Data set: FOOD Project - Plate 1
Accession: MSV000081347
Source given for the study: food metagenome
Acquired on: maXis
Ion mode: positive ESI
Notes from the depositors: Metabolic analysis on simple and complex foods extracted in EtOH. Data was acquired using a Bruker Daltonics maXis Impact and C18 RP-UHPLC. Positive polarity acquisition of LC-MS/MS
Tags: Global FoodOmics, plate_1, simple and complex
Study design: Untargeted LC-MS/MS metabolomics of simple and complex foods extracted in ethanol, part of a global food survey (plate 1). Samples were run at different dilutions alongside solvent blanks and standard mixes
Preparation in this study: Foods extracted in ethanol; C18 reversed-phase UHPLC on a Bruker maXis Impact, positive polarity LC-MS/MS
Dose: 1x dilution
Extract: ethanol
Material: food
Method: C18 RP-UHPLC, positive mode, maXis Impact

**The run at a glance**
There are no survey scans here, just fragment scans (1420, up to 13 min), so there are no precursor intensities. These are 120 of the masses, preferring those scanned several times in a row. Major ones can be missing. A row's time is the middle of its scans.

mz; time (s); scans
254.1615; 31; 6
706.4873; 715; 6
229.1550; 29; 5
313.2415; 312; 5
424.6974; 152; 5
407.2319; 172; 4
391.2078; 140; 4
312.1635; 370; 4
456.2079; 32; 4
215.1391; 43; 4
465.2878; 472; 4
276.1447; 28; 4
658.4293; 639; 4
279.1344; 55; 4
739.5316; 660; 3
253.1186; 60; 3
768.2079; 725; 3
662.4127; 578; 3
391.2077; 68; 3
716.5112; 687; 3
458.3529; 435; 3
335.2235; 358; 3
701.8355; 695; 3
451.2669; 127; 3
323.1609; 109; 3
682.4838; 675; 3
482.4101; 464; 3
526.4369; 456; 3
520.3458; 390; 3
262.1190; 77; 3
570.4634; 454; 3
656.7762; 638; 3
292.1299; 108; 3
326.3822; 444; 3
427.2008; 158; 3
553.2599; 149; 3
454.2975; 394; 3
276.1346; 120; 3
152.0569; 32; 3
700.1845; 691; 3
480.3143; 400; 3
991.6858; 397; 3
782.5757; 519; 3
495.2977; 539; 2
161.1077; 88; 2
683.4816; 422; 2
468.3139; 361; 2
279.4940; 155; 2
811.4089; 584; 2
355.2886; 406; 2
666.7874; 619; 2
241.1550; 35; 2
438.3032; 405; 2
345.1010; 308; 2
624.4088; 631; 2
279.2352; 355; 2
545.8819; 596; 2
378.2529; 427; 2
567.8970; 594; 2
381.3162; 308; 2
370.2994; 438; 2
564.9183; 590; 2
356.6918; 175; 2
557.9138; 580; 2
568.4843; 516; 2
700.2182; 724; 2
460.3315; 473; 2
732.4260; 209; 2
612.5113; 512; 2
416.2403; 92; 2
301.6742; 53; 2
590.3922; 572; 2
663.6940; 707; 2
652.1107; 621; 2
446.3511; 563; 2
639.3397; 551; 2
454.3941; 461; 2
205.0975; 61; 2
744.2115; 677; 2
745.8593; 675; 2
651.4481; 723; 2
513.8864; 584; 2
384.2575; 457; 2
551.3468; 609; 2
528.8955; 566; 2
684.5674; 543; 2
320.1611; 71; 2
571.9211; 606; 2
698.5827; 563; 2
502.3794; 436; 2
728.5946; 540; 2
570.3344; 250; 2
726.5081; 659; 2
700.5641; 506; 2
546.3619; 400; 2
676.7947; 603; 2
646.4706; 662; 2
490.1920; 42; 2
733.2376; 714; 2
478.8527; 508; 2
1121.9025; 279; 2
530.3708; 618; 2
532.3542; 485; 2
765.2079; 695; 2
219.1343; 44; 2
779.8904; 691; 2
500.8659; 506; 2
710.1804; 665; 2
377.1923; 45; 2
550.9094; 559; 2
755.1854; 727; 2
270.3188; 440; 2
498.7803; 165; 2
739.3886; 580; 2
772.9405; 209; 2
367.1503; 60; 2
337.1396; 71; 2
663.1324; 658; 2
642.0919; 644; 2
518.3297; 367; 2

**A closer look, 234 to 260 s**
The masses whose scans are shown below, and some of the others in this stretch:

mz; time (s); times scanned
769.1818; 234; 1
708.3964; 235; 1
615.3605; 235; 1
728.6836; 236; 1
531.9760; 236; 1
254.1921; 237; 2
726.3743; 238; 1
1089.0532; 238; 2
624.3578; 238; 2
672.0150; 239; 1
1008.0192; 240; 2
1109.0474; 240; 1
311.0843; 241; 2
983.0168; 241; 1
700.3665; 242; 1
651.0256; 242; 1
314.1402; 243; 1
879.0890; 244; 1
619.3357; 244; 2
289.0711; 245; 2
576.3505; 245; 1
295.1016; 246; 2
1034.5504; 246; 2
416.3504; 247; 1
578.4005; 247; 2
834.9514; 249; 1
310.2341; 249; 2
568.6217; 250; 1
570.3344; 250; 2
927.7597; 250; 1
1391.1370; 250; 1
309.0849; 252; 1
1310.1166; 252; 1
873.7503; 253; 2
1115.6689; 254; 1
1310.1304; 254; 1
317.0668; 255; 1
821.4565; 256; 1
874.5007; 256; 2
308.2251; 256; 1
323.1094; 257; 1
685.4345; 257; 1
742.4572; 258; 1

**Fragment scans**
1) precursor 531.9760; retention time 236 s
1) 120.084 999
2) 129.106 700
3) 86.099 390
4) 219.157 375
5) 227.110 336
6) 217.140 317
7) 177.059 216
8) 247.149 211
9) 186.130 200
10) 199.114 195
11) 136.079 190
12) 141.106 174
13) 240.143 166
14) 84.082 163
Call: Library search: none. Formula: undetermined. Fragments with one fitting formula: 84.082 C5H10N+. Commonly read as 84.082 (lysine or pipecolate immonium), though other structures fit.

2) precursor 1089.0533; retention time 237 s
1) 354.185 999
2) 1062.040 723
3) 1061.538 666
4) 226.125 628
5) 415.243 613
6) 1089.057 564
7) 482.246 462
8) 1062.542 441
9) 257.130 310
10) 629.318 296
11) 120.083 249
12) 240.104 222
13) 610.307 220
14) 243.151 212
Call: Best ion formula, uncertain: C70H138NO6+.

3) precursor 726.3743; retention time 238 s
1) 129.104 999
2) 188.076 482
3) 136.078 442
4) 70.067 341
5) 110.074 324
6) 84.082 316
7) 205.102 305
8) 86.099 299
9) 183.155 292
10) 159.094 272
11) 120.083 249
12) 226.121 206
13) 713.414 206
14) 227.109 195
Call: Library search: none. Formula: undetermined. Fragments with one fitting formula: 84.082 C5H10N+. Commonly read as 84.082 (lysine or pipecolate immonium), though other structures fit.

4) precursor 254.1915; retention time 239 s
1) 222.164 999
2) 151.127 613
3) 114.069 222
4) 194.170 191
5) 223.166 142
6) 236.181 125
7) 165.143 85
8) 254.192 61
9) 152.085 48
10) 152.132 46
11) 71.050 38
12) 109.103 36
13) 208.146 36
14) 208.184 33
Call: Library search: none. Formula: undetermined. Mass differences fit H2O to 236.181, CH4O to 222.164, C2H4O2 to 194.170.

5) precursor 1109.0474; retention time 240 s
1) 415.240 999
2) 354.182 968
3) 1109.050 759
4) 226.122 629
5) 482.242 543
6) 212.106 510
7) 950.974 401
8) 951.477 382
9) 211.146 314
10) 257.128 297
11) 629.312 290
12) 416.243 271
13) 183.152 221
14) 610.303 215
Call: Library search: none. Formula: undetermined.

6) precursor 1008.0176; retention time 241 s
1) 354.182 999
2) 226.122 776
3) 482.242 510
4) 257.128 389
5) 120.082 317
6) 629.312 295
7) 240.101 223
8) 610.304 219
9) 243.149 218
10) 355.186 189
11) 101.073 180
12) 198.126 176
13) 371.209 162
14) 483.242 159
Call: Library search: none. Formula: undetermined.

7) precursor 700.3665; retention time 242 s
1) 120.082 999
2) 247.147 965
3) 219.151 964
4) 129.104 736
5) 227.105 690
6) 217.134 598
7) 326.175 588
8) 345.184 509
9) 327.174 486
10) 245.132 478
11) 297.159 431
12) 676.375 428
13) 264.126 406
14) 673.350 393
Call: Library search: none. Tentative formulas, best first: C37H49F3N5O5+ 0.13. Fragments with one fitting formula: 129.104 C6H13N2O+, 120.082 C8H10N+. Commonly read as 120.082 (phenylalanine immonium), though other structures fit.

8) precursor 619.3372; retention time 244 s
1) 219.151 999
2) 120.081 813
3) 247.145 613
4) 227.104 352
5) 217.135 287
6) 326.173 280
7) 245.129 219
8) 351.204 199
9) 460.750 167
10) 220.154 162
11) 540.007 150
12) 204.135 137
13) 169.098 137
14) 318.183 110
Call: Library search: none. Formula: undetermined. Fragments with one fitting formula: 120.081 C8H10N+. Commonly read as 120.081 (phenylalanine immonium), though other structures fit.

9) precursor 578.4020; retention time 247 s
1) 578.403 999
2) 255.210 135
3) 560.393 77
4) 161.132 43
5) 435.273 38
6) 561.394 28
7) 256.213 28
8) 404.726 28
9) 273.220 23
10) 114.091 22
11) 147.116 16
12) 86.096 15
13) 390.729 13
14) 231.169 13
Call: Best ion formula, uncertain: C33H56NO7+. The call may need more than this one scan. (p = 0.53).
Structure candidates for C33H55NO7 [M+H]+, most likely first:
CC1CCC2(NC1)OC1CC3C4CCC5CC(OC6OC(CO)C(O)C(O)C6O)CCC5(C)C4CCC3(C)C1C2C: 0.12
Capsicastrine, CC1CCC(C(C)C2C(O)CC3C4CC=C5CC(OC6OC(CO)C(O)C(O)C6O)CCC5(C)C4CCC32C)NC1: 0.05
not listed: 0.83
Fragment ions:
m/z 578.403 C33H56NO7+ precursor
m/z 560.393 C33H54NO6+ (H2O lost)
m/z 435.273 C25H39O6+ (C8H17NO lost)
m/z 273.220 C19H29O+
m/z 255.210 C19H27+
m/z 161.132 C12H17+
m/z 147.116 C11H15+
m/z 114.091 C6H12NO+
m/z 86.096 C5H12N+

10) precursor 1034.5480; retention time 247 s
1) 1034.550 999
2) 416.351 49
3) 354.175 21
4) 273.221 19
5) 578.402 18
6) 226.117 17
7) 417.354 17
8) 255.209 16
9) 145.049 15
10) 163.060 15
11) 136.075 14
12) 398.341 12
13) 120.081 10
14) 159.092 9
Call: Likely Tomatine, CC1CCC2(NC1)OC1CC3C4CCC5CC(OC6OC(CO)C(OC7OC(CO)C(O)C(OC8OCC(O)C(O)C8O)C7OC7OC(CO)C(O)C(O)C7O)C(O)C6O)CCC5(C)C4CCC3(C)C1C2C or a close isomer (C50H83NO21, [M+H]+). (p = 0.83). Class: Steroids and steroid derivatives.
Fragment ions:
m/z 1034.550 C50H84NO21+ precursor
m/z 578.402 C33H56NO7+
m/z 416.351 C27H46NO2+
m/z 398.341 C27H44NO+
m/z 354.175 C14H28NO9+
m/z 273.221 C19H29O+
m/z 255.209 C19H27+
m/z 163.060 C6H11O5+
m/z 145.049 C6H9O4+
m/z 136.075 C8H10NO+
m/z 120.081 C8H10N+

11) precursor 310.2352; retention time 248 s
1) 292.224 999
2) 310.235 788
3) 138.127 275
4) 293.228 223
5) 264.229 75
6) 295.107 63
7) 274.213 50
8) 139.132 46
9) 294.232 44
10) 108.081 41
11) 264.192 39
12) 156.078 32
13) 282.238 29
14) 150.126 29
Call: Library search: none. Tentative formulas, best first: C16H33NNaO3+ 0.17. Mass differences fit H2O to 292.224.

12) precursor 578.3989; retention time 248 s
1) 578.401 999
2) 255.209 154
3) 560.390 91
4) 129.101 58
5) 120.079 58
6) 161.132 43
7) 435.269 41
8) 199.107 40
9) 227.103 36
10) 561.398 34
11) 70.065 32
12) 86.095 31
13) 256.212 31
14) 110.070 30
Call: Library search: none. Formula: undetermined. Mass differences fit H2O to 560.390. Fragments with one fitting formula: 86.095 C5H12N+, 70.065 C4H8N+. Commonly read as 86.095 (leucine or isoleucine immonium), 70.065 (proline immonium), though other structures fit.

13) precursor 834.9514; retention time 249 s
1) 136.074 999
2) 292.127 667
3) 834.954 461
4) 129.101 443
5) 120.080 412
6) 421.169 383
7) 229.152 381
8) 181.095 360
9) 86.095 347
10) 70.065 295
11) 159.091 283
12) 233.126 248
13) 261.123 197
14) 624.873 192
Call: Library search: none. Formula: undetermined. Fragments with one fitting formula: 86.095 C5H12N+, 70.065 C4H8N+. Commonly read as 86.095 (leucine or isoleucine immonium), 70.065 (proline immonium), though other structures fit.

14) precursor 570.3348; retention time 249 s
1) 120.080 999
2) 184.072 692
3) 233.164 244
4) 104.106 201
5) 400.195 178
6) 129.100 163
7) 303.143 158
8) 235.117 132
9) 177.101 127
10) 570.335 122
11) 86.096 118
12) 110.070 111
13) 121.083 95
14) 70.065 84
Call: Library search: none. Formula: undetermined. Fragments with one fitting formula: 104.106 C5H14NO+, 86.096 C5H12N+, 70.065 C4H8N+. Commonly read as 104.106 (choline), though other structures fit.

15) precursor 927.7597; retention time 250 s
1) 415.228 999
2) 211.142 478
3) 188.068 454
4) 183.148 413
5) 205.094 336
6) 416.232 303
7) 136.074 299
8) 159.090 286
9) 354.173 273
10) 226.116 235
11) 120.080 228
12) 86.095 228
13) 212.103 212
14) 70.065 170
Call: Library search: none. Formula: undetermined. Fragments with one fitting formula: 86.095 C5H12N+, 70.065 C4H8N+. Commonly read as 86.095 (leucine or isoleucine immonium), 70.065 (proline immonium), though other structures fit.

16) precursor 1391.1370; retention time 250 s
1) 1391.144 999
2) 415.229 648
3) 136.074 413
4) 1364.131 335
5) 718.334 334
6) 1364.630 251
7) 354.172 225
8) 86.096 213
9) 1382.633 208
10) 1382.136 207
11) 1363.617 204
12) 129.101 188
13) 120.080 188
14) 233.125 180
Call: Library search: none. Formula: undetermined. Mass differences fit HCN to 1364.131. Fragments with one fitting formula: 86.096 C5H12N+. Commonly read as 86.096 (leucine or isoleucine immonium), though other structures fit.

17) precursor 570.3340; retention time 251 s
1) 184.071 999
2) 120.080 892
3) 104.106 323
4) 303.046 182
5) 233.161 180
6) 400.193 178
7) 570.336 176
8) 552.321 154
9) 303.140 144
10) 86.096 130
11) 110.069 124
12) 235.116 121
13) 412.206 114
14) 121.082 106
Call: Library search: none. Formula: undetermined. Mass differences fit H2O to 552.321. Fragments with one fitting formula: 86.096 C5H12N+.

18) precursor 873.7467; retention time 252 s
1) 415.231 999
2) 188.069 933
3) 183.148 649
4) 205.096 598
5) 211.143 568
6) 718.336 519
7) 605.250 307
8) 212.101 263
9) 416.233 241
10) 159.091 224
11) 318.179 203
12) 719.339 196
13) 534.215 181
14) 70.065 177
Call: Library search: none. Formula: undetermined. Fragments with one fitting formula: 70.065 C4H8N+. Commonly read as 70.065 (proline immonium), though other structures fit.

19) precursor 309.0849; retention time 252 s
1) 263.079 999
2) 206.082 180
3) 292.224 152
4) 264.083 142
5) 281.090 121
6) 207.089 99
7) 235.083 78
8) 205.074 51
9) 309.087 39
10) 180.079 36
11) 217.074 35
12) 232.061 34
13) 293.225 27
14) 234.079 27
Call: Best ion formula, uncertain: C17H13N2O4+. The call may need more than this one scan.

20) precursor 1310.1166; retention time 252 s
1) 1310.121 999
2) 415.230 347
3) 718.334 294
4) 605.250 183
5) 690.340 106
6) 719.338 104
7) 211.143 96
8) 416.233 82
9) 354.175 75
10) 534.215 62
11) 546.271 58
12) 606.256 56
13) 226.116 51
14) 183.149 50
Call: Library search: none. Formula: undetermined.

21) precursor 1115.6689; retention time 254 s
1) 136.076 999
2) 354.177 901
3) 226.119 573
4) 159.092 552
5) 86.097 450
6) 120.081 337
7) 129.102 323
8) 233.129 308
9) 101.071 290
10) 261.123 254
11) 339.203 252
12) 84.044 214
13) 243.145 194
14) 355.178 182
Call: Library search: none. Formula: undetermined. Fragments with one fitting formula: 101.071 C4H9N2O+, 86.097 C5H12N+, 84.044 C4H6NO+. Commonly read as 86.097 (leucine or isoleucine immonium), 84.044 (glutamate or glutamine fragment), though other structures fit.

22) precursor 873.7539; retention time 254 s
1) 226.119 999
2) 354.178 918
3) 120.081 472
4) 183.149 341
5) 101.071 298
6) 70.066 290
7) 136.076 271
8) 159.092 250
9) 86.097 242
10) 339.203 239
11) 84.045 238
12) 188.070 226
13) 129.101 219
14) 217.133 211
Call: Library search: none. Formula: undetermined. Fragments with one fitting formula: 120.081 C8H10N+, 101.071 C4H9N2O+, 86.097 C5H12N+, 84.045 C4H6NO+, 70.066 C4H8N+. Commonly read as 120.081 (phenylalanine immonium), 86.097 (leucine or isoleucine immonium), 84.045 (glutamate or glutamine fragment), though other structures fit.

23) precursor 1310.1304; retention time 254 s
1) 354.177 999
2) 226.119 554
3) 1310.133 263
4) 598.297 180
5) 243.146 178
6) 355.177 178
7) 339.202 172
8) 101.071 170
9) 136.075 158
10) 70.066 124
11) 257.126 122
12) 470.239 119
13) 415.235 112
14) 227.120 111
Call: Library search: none. Formula: undetermined. Fragments with one fitting formula: 101.071 C4H9N2O+, 70.066 C4H8N+.

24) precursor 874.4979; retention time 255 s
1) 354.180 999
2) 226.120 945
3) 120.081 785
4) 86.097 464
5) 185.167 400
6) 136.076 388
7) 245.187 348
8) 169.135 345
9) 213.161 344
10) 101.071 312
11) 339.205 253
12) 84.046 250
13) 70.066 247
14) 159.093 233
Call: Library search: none. Formula: undetermined. Fragments with one fitting formula: 169.135 C9H17N2O+, 120.081 C8H10N+, 101.071 C4H9N2O+, 86.097 C5H12N+, 84.046 C4H6NO+, 70.066 C4H8N+. Commonly read as 120.081 (phenylalanine immonium), 86.097 (leucine or isoleucine immonium), 84.046 (glutamate or glutamine fragment), though other structures fit.

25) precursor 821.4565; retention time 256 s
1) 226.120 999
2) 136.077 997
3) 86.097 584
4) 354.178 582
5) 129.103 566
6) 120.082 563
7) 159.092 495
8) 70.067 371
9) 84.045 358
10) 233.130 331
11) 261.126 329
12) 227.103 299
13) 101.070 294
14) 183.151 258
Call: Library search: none. Formula: undetermined. Fragments with one fitting formula: 129.103 C6H13N2O+, 120.082 C8H10N+, 101.070 C4H9N2O+, 86.097 C5H12N+, 84.045 C4H6NO+, 70.067 C4H8N+. Commonly read as 120.082 (phenylalanine immonium), 86.097 (leucine or isoleucine immonium), 84.045 (glutamate or glutamine fragment), though other structures fit.

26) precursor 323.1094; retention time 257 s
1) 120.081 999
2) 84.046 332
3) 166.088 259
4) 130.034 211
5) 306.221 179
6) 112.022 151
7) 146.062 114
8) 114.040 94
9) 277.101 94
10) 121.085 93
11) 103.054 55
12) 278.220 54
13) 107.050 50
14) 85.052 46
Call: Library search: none. Formula: undetermined. Fragments with one fitting formula: 120.081 C8H10N+, 84.046 C4H6NO+. Commonly read as 120.081 (phenylalanine immonium), 84.046 (glutamate or glutamine fragment), though other structures fit.

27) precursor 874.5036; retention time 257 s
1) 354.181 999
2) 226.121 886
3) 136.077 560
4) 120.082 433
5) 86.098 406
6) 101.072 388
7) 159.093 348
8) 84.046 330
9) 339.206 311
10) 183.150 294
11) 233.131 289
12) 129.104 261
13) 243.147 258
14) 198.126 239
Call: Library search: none. Formula: undetermined. Fragments with one fitting formula: 136.077 C8H10NO+, 129.104 C6H13N2O+, 120.082 C8H10N+, 101.072 C4H9N2O+, 86.098 C5H12N+, 84.046 C4H6NO+. Commonly read as 136.077 (tyrosine immonium), 120.082 (phenylalanine immonium), 86.098 (leucine or isoleucine immonium), though other structures fit.

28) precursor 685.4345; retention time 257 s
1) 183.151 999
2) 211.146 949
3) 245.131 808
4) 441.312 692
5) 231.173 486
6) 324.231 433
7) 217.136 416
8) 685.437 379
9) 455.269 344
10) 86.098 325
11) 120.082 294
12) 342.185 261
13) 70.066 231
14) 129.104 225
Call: [M+H]+ of C36H56N6O7; a weak lead is CCC(C)C(NC(=O)C(NC(=O)C1CCCN1C(=O)C(Cc1ccccc1)NC(=O)C1CCCN1)C(C)CC)C(=O)NC(C(=O)O)C(C)C or something close to it. (p = 0.51). Class: Polypeptides. This scan alone may not settle the call.
Structure candidates for C36H56N6O7 [M+H]+, most likely first:
CCC(C)C(NC(=O)C(NC(=O)C1CCCN1C(=O)C(Cc1ccccc1)NC(=O)C1CCCN1)C(C)CC)C(=O)NC(C(=O)O)C(C)C: 0.13
not listed: 0.87
Fragment ions:
m/z 685.437 C36H57N6O7+ precursor
m/z 455.269 C25H35N4O4+
m/z 342.185 C24H24NO+
m/z 245.131 C19H17+
m/z 231.173 C16H23O+
m/z 183.151 C10H19N2O+
m/z 120.082 C8H10N+
m/z 86.098 C5H12N+
m/z 70.066 C4H8N+

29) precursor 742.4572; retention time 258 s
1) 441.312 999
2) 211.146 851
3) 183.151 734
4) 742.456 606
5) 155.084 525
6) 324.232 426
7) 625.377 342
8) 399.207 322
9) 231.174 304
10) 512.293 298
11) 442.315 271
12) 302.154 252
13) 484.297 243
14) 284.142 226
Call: [M+H]+ of C38H59N7O8; a weak lead is CCC(C)C(NC(=O)C(NC(=O)C1CCCN1C(=O)C(Cc1ccccc1)NC(=O)C1CCCN1C(=O)CN)C(C)CC)C(=O)NC(C(=O)O)C(C)C or something close to it. This scan alone may not settle the call. (p = 0.51).
Structure candidates for C38H59N7O8 [M+H]+, most likely first:
CCC(C)C(NC(=O)C(NC(=O)C1CCCN1C(=O)C(Cc1ccccc1)NC(=O)C1CCCN1C(=O)CN)C(C)CC)C(=O)NC(C(=O)O)C(C)C: 0.34
CCC(C)C(NC(=O)C1CCCN1C(=O)C(Cc1ccccc1)NC(=O)C1CCCN1C(=O)CN)C(=O)NC(CC(C)C)C(=O)NC(C(=O)O)C(C)C: 0.10
not listed: 0.56
Fragment ions:
m/z 742.456 C38H60N7O8+ precursor
m/z 512.293 C25H42N3O8+
m/z 324.232 C22H30NO+
m/z 231.174 C16H23O+
m/z 211.146 C11H19N2O2+

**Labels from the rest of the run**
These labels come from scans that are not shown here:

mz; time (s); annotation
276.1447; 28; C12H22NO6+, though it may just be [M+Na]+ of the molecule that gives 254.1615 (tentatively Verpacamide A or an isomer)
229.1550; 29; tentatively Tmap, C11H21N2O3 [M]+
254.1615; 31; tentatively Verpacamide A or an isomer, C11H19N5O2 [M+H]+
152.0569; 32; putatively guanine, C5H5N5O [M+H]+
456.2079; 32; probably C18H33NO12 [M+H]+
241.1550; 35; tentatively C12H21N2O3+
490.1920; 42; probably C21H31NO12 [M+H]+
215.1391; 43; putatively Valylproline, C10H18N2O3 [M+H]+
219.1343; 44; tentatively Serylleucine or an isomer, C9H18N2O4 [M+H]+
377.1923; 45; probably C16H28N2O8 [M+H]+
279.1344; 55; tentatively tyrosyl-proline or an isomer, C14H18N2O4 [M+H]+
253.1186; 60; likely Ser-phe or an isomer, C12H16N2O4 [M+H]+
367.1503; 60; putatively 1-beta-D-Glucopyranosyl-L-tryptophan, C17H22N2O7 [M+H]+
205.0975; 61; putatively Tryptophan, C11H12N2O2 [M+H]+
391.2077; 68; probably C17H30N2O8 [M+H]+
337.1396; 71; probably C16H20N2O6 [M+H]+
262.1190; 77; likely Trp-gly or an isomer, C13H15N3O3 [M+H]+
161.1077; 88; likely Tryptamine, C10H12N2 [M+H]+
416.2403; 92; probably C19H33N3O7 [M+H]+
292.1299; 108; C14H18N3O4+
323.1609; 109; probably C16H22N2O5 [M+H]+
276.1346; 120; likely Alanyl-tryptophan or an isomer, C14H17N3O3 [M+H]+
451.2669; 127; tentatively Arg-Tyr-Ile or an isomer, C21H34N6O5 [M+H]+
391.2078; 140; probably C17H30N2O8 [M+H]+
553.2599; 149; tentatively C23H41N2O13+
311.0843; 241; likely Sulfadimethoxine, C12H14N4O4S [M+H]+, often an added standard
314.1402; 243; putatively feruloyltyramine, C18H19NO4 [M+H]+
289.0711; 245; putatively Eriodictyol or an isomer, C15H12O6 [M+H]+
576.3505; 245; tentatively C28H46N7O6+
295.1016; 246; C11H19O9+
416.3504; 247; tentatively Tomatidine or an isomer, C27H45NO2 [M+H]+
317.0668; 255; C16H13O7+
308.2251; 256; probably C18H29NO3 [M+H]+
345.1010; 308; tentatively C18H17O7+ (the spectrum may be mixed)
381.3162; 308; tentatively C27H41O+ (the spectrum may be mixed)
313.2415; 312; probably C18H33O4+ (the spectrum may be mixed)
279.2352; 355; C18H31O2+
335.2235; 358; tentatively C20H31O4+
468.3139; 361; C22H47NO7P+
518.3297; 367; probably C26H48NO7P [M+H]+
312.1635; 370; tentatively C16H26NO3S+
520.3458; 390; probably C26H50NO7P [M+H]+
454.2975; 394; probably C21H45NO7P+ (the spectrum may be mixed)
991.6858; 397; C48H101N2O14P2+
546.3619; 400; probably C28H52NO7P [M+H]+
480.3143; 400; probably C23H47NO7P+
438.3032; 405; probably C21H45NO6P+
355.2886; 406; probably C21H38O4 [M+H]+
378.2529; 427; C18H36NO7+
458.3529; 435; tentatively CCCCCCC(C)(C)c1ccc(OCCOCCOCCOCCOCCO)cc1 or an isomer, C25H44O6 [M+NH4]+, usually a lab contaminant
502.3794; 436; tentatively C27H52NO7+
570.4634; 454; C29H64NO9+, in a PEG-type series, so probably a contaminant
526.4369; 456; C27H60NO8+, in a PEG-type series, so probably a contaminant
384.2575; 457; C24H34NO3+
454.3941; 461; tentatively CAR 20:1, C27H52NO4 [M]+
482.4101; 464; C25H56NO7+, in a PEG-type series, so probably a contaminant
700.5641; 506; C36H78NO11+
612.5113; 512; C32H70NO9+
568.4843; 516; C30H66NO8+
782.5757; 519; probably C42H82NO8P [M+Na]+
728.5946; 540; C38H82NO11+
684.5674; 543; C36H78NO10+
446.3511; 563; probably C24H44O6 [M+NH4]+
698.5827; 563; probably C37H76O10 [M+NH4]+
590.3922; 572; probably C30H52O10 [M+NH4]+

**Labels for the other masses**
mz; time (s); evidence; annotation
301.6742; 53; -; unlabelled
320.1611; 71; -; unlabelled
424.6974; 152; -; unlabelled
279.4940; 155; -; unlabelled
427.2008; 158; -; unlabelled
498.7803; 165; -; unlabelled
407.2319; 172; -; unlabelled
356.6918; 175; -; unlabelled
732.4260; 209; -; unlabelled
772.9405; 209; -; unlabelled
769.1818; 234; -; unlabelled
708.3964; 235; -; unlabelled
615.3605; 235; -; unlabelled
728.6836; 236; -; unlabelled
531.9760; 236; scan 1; unlabelled
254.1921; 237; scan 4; unlabelled
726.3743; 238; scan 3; unlabelled
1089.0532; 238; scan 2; tentatively C70H138NO6+
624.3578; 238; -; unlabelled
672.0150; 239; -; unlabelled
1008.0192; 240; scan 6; unlabelled
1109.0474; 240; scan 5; unlabelled
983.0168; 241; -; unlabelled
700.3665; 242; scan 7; unlabelled
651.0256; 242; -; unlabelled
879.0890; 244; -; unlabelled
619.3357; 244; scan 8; unlabelled
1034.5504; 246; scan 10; likely Tomatine or an isomer, C50H83NO21 [M+H]+
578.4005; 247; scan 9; tentatively C33H56NO7+
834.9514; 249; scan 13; unlabelled
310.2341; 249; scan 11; unlabelled
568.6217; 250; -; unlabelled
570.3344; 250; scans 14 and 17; unlabelled
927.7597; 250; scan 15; unlabelled
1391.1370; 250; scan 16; unlabelled
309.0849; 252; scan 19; tentatively C17H13N2O4+
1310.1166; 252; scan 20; unlabelled
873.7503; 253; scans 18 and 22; unlabelled
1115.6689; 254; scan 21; unlabelled
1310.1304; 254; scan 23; unlabelled
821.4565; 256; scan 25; unlabelled
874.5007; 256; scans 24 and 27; unlabelled
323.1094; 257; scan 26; unlabelled
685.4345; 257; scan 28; tentatively CCC(C)C(NC(=O)C(NC(=O)C1CCCN1C(=O)C(Cc1ccccc1)NC(=O)C1CCCN1)C(C)CC)C(=O)NC(C(=O)O)C(C)C or an isomer, C36H56N6O7 [M+H]+
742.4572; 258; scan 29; tentatively CCC(C)C(NC(=O)C(NC(=O)C1CCCN1C(=O)C(Cc1ccccc1)NC(=O)C1CCCN1C(=O)CN)C(C)CC)C(=O)NC(C(=O)O)C(C)C or an isomer, C38H59N7O8 [M+H]+
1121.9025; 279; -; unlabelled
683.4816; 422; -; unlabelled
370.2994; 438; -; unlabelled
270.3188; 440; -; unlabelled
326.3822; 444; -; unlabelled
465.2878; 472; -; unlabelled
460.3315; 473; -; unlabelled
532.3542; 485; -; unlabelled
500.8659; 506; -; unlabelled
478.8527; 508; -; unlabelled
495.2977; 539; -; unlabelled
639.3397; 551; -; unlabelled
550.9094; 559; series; probably a PEG-type polymer or detergent, in a series with steps of C2H4O
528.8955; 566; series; probably a PEG-type polymer or detergent, in a series with steps of C2H4O
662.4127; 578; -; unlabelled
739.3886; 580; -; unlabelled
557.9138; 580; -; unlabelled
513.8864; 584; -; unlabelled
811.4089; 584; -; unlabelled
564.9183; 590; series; probably a PEG-type polymer or detergent, in a series with steps of C2H4O
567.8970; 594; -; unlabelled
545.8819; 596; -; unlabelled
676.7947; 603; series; probably a PEG-type polymer or detergent, in a series with steps of C2H4O
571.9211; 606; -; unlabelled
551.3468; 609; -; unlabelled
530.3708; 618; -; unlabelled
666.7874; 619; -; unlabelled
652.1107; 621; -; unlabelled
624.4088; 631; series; probably a PEG-type polymer or detergent, in a series with steps of C2H4O
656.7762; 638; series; probably a PEG-type polymer or detergent, in a series with steps of C2H4O
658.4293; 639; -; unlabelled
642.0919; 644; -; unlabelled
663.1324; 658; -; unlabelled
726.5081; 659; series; probably a PEG-type polymer or detergent, in a series with steps of C2H4O
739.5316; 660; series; probably a PEG-type polymer or detergent, in a series with steps of C2H4O
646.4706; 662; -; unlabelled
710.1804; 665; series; probably a PEG-type polymer or detergent, in a series with steps of C2H4O
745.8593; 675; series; probably a PEG-type polymer or detergent, in a series with steps of C2H4O
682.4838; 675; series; probably a PEG-type polymer or detergent, in a series with steps of C2H4O
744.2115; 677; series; probably a PEG-type polymer or detergent, in a series with steps of C2H4O
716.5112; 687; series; probably a PEG-type polymer or detergent, in a series with steps of C2H4O
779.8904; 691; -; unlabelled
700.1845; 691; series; probably a PEG-type polymer or detergent, in a series with steps of C2H4O
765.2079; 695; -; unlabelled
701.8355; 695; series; probably a PEG-type polymer or detergent, in a series with steps of C2H4O
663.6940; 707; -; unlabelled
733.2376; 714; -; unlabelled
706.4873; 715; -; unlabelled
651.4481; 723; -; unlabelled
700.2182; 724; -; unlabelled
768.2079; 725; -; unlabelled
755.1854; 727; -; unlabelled